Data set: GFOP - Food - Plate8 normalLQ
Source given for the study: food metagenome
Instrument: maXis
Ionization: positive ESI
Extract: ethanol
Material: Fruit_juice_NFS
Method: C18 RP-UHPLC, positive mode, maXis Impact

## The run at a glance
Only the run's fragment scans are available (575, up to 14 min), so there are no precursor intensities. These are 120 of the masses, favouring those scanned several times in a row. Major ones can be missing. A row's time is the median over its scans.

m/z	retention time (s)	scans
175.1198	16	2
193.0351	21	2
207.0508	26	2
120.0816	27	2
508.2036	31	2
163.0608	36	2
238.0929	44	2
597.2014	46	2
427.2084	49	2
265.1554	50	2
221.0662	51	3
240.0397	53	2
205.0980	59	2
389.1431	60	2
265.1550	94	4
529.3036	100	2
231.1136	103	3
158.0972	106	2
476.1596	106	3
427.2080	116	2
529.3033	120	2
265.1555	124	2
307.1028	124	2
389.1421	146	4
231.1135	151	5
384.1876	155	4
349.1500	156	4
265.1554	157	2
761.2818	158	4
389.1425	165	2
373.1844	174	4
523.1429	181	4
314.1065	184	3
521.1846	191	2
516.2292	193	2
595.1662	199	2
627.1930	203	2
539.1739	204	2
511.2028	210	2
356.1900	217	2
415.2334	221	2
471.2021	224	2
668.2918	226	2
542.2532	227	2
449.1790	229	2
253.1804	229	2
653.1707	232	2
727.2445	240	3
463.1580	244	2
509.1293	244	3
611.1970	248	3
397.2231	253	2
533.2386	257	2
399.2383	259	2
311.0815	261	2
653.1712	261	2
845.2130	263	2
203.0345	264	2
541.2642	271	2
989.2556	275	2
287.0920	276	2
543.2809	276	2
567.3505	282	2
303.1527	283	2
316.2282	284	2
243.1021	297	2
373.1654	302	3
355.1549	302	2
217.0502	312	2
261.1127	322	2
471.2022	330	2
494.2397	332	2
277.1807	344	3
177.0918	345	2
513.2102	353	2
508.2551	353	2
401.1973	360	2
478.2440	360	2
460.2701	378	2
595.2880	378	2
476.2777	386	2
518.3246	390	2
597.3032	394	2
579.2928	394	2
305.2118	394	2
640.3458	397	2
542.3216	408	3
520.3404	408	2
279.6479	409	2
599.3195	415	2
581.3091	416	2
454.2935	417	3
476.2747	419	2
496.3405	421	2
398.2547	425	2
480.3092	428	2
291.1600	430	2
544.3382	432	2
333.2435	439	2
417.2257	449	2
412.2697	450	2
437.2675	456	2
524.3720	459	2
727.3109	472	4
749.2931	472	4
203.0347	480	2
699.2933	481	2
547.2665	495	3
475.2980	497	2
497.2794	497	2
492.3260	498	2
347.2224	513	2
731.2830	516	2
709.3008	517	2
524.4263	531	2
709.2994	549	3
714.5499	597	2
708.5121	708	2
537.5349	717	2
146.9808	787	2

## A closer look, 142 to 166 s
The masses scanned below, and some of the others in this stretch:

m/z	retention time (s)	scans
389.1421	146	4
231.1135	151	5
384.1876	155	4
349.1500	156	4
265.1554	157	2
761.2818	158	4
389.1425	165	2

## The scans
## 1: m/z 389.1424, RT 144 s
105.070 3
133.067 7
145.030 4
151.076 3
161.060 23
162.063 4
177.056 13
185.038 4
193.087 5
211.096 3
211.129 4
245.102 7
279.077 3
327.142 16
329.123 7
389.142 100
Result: C15H26NaO10+; most likely C15H26O10 as [M+Na]+. No structure assigned. This ion alone may not settle the call.
Assigned peaks: 105.070 C8H9+; 145.030 C9H5O2+; 151.076 C9H11O2+; 161.060 C10H9O2+; 177.056 C10H9O3+; 193.087 C11H13O3+; 327.142 C14H24NaO7+; 329.123 C13H22NaO8+; 389.142 precursor

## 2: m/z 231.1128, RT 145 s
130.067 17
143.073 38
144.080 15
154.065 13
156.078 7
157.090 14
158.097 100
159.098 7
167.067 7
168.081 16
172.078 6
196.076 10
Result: [M+H]+ of Tetrahydroharman-3-carboxylic acid (C13H14N2O2); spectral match. CC1NC(C(=O)O)Cc2c1[nH]c1ccccc21.
Assigned peaks: 143.073 C10H9N+•; 154.065 C11H8N+; 157.090 C11H11N+•; 158.097 C11H12N+; 168.081 C12H10N+; 196.076 C13H10NO+

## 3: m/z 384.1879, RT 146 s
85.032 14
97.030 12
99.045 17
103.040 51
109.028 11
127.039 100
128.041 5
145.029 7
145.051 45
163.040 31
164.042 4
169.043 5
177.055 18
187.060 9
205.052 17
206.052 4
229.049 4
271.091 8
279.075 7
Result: C15H30NO10+; most likely C15H26O10 as [M+NH4]+. No structure assigned. Likely class: Saccharolipids.
Assigned peaks: 97.030 C5H5O2+; 99.045 C5H7O2+; 103.040 C4H7O3+; 127.039 C6H7O3+; 145.029 C9H5O2+; 163.040 C9H7O3+; 177.055 C10H9O3+; 187.060 C8H11O5+
Possible structures for C15H26O10 [M+NH4]+ (probability): CC(C)OC1OC(COC(=O)CC(C)(O)CC(=O)O)C(O)C(O)C1O (0.17); CC(C)OC1OC(CO)C(OC(=O)CC(C)(O)CC(=O)O)C(O)C1O (0.07); something else (0.76)

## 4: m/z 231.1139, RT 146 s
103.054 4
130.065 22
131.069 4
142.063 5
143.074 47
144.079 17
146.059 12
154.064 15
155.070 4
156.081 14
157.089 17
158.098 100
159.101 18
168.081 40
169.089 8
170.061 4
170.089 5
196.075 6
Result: [M+H]+, C13H14N2O2, C1c2c([nH]c3ccccc23)C(C)NC1C(=O)O, Tetrahydroharman-3-carboxylic acid [level 2]. Class: Harmala alkaloids.
Assigned peaks: 130.065 C9H8N+ indolylmethyl (quinolinium); 143.074 C10H9N+•; 156.081 C11H10N+; 157.089 C11H11N+•; 158.098 C11H12N+; 168.081 C12H10N+

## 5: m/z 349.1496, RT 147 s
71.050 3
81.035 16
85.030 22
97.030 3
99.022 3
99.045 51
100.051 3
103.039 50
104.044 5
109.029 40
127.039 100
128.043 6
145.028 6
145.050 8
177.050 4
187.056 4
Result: Appears at about the same time as scan 3, and together they fit one molecule, C15H26O10, as [M+NH4]+ there and [M+H-H2O]+ here. That would make the ion C15H25O9+.
Assigned peaks: 81.035 C5H5O+; 99.045 C5H7O2+; 103.039 C4H7O3+; 109.029 C6H5O2+; 127.039 C6H7O3+; 145.028 C9H5O2+; 145.050 C6H9O4+

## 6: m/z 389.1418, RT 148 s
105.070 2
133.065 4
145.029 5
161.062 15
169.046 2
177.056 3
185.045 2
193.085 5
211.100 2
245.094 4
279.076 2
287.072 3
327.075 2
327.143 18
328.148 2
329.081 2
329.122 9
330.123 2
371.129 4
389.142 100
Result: C15H26NaO10+; most likely C15H26O10 as [M+Na]+. No structure assigned. Likely class: Saccharolipids. This ion alone may not settle the call.
Assigned peaks: 105.070 C8H9+; 133.065 C9H9O+; 145.029 C9H5O2+; 177.056 C10H9O3+; 185.045 C8H9O5+; 193.085 C9H14NaO3+; 327.143 C14H24NaO7+; 329.122 C13H22NaO8+; 389.142 precursor

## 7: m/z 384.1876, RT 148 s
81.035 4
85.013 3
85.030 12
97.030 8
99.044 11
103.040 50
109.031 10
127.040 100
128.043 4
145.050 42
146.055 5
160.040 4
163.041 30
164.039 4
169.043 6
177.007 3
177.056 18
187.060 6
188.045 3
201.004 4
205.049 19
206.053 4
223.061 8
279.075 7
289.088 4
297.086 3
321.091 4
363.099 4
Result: C15H30NO10+; most likely C15H26O10 as [M+NH4]+. No structure assigned.
Assigned peaks: 99.044 C5H7O2+; 103.040 C4H7O3+; 127.040 C6H7O3+; 145.050 C6H9O4+; 177.056 C10H9O3+; 205.049 C11H9O4+
Possible structures for C15H26O10 [M+NH4]+ (probability): CC(C)OC1OC(COC(=O)CC(C)(O)CC(=O)O)C(O)C(O)C1O (0.17); CC(C)OC1OC(CO)C(OC(=O)CC(C)(O)CC(=O)O)C(O)C1O (0.07); something else (0.76)

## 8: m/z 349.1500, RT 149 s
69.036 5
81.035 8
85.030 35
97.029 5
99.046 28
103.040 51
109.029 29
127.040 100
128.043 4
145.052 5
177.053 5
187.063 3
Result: Comes out with scan 3, and the two masses fit one molecule, C15H26O10, as [M+NH4]+ there and [M+H-H2O]+ here. So this ion is probably C15H25O9+.
Assigned peaks: 81.035 C5H5O+; 85.030 C4H5O2+; 97.029 C5H5O2+; 103.040 C4H7O3+; 109.029 C6H5O2+; 127.040 C6H7O3+

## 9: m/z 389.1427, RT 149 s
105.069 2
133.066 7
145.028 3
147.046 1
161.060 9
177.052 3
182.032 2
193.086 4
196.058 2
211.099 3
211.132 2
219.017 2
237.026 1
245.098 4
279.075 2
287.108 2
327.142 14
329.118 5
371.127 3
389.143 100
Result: C15H26NaO10+; most likely C15H26O10 as [M+Na]+. No structure assigned. Likely class: Saccharolipids. This ion alone may not settle the call.
Assigned peaks: 133.066 C9H9O+; 145.028 C9H5O2+; 147.046 C9H7O2+; 161.060 C10H9O2+; 193.086 C11H13O3+; 211.132 C10H20NaO3+; 237.026 C7H9O9+; 327.142 C14H24NaO7+; 389.143 precursor

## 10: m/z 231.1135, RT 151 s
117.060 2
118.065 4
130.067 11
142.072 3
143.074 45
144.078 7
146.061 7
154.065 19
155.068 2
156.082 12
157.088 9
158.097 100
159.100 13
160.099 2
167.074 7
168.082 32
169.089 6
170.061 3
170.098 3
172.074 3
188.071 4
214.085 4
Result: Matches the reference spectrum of Tetrahydroharman-3-carboxylic acid. Formula C13H14N2O2, ion [M+H]+, structure CC1NC(C(=O)O)Cc2c1[nH]c1ccccc21. Isomers are not excluded.
Assigned peaks: 118.065 C8H8N+; 143.074 C10H9N+•; 146.061 C9H8NO+; 154.065 C11H8N+; 156.082 C11H10N+; 158.097 C11H12N+; 168.082 C12H10N+; 170.098 C12H12N+; 188.071 C11H10NO2+

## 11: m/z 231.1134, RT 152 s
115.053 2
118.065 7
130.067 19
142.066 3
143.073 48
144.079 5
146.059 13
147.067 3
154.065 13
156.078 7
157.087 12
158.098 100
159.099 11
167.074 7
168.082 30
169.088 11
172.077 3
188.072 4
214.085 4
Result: C13H14N2O2, seen as [M+H]+. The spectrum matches Tetrahydroharman-3-carboxylic acid, CC1NC(C(=O)O)Cc2c1[nH]c1ccccc21 (MSI level 2).
Assigned peaks: 118.065 C8H8N+; 142.066 C10H8N+; 143.073 C10H9N+•; 154.065 C11H8N+; 158.098 C11H12N+; 168.082 C12H10N+; 188.072 C11H10NO2+

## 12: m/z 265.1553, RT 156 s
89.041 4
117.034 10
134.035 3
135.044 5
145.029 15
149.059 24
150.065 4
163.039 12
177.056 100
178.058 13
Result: Level 3: C14H20N2O3 | [M+H]+ | Feruloylputrescine or isomer | COc1cc(C=CC(=O)NCCCCN)ccc1O. (Cinnamic acids and derivatives).
Assigned peaks: 117.034 C8H5O+; 145.029 C9H5O2+; 177.056 C10H9O3+

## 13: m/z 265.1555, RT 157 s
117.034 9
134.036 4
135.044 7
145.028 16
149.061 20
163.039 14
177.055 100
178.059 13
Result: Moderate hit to Feruloylputrescine, COc1cc(C=CC(=O)NCCCCN)ccc1O; C14H20N2O3 as [M+H]+. The formula is firmer than the structure.
Assigned peaks: 117.034 C8H5O+; 149.061 C9H9O2+; 177.055 C10H9O3+

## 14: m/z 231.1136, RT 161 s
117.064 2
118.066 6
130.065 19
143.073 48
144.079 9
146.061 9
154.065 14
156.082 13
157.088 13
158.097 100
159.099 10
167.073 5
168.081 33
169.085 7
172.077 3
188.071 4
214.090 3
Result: [M+H]+ of Tetrahydroharman-3-carboxylic acid (C13H14N2O2); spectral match. CC1NC(C(=O)O)Cc2c1[nH]c1ccccc21.
Assigned peaks: 118.066 C8H8N+; 130.065 C9H8N+ indolylmethyl (quinolinium); 143.073 C10H9N+•; 146.061 C9H8NO+; 154.065 C11H8N+; 156.082 C11H10N+; 158.097 C11H12N+; 168.081 C12H10N+; 188.071 C11H10NO2+

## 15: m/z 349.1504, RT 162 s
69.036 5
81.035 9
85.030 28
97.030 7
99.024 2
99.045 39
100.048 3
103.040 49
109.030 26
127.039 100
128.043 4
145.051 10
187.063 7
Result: This mass peaks at the same time as that of scan 3, and together they fit one molecule, C15H26O10, as [M+NH4]+ there and [M+H-H2O]+ here. The ion is then C15H25O9+.
Assigned peaks: 81.035 C5H5O+; 99.045 C5H7O2+; 103.040 C4H7O3+; 109.030 C6H5O2+; 127.039 C6H7O3+; 145.051 C6H9O4+

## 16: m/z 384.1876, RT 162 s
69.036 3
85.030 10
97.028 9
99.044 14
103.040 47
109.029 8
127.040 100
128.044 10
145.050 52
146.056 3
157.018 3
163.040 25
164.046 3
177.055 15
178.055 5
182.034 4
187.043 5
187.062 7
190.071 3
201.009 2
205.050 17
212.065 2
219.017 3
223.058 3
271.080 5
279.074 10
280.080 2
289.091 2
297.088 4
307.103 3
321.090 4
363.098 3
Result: C15H30NO10+; most likely C15H26O10 as [M+NH4]+. No structure assigned.
Assigned peaks: 97.028 C5H5O2+; 99.044 C5H7O2+; 103.040 C4H7O3+; 109.029 C6H5O2+; 127.040 C6H7O3+; 145.050 C6H9O4+; 163.040 C9H7O3+; 177.055 C10H9O3+; 187.062 C8H11O5+; 205.050 C11H9O4+
Possible structures for C15H26O10 [M+NH4]+ (probability): CC(C)OC1OC(COC(=O)CC(C)(O)CC(=O)O)C(O)C(O)C1O (0.17); CC(C)OC1OC(CO)C(OC(=O)CC(C)(O)CC(=O)O)C(O)C1O (0.07); something else (0.76)

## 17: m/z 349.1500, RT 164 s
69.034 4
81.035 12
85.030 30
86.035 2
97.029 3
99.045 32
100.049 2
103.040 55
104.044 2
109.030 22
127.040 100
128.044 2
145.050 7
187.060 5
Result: This mass peaks at the same time as that of scan 3, and together they fit one molecule, C15H26O10, as [M+NH4]+ there and [M+H-H2O]+ here. The ion is then C15H25O9+.
Assigned peaks: 99.045 C5H7O2+; 103.040 C4H7O3+; 109.030 C6H5O2+; 127.040 C6H7O3+; 145.050 C6H9O4+; 187.060 C8H11O5+

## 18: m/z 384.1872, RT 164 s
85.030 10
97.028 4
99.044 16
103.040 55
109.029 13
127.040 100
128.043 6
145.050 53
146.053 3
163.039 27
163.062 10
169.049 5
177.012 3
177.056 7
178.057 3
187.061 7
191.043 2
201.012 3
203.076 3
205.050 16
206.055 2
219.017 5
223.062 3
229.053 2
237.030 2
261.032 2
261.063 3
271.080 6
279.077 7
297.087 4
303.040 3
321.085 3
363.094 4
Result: C15H30NO10+; most likely C15H26O10 as [M+NH4]+. No structure assigned. Likely class: Saccharolipids.
Assigned peaks: 99.044 C5H7O2+; 103.040 C4H7O3+; 109.029 C6H5O2+; 127.040 C6H7O3+; 145.050 C6H9O4+; 163.039 C9H7O3+; 163.062 C6H11O5+; 177.056 C10H9O3+; 187.061 C8H11O5+; 205.050 C11H9O4+
Possible structures for C15H26O10 [M+NH4]+ (probability): CC(C)OC1OC(COC(=O)CC(C)(O)CC(=O)O)C(O)C(O)C1O (0.17); CC(C)OC1OC(CO)C(OC(=O)CC(C)(O)CC(=O)O)C(O)C1O (0.07); something else (0.76)

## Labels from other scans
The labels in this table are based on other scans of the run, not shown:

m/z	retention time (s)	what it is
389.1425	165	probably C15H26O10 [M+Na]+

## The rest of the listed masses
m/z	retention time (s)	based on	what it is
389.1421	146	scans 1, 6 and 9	probably C15H26O10 [M+Na]+
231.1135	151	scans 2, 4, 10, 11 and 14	putatively Tetrahydroharman-3-carboxylic acid, C13H14N2O2 [M+H]+
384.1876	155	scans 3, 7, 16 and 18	probably C15H26O10 [M+NH4]+
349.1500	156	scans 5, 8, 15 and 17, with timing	probably [M+H-H2O]+ of the molecule that gives 384.1876 (C15H26O10)
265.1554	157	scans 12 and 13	tentatively Feruloylputrescine or an isomer, C14H20N2O3 [M+H]+
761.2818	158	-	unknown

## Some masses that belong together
- At 155 s, 2 masses probably come from one molecule, C15H26O10: 384.1876 [M+NH4]+ and 349.1500 [M+H-H2O]+.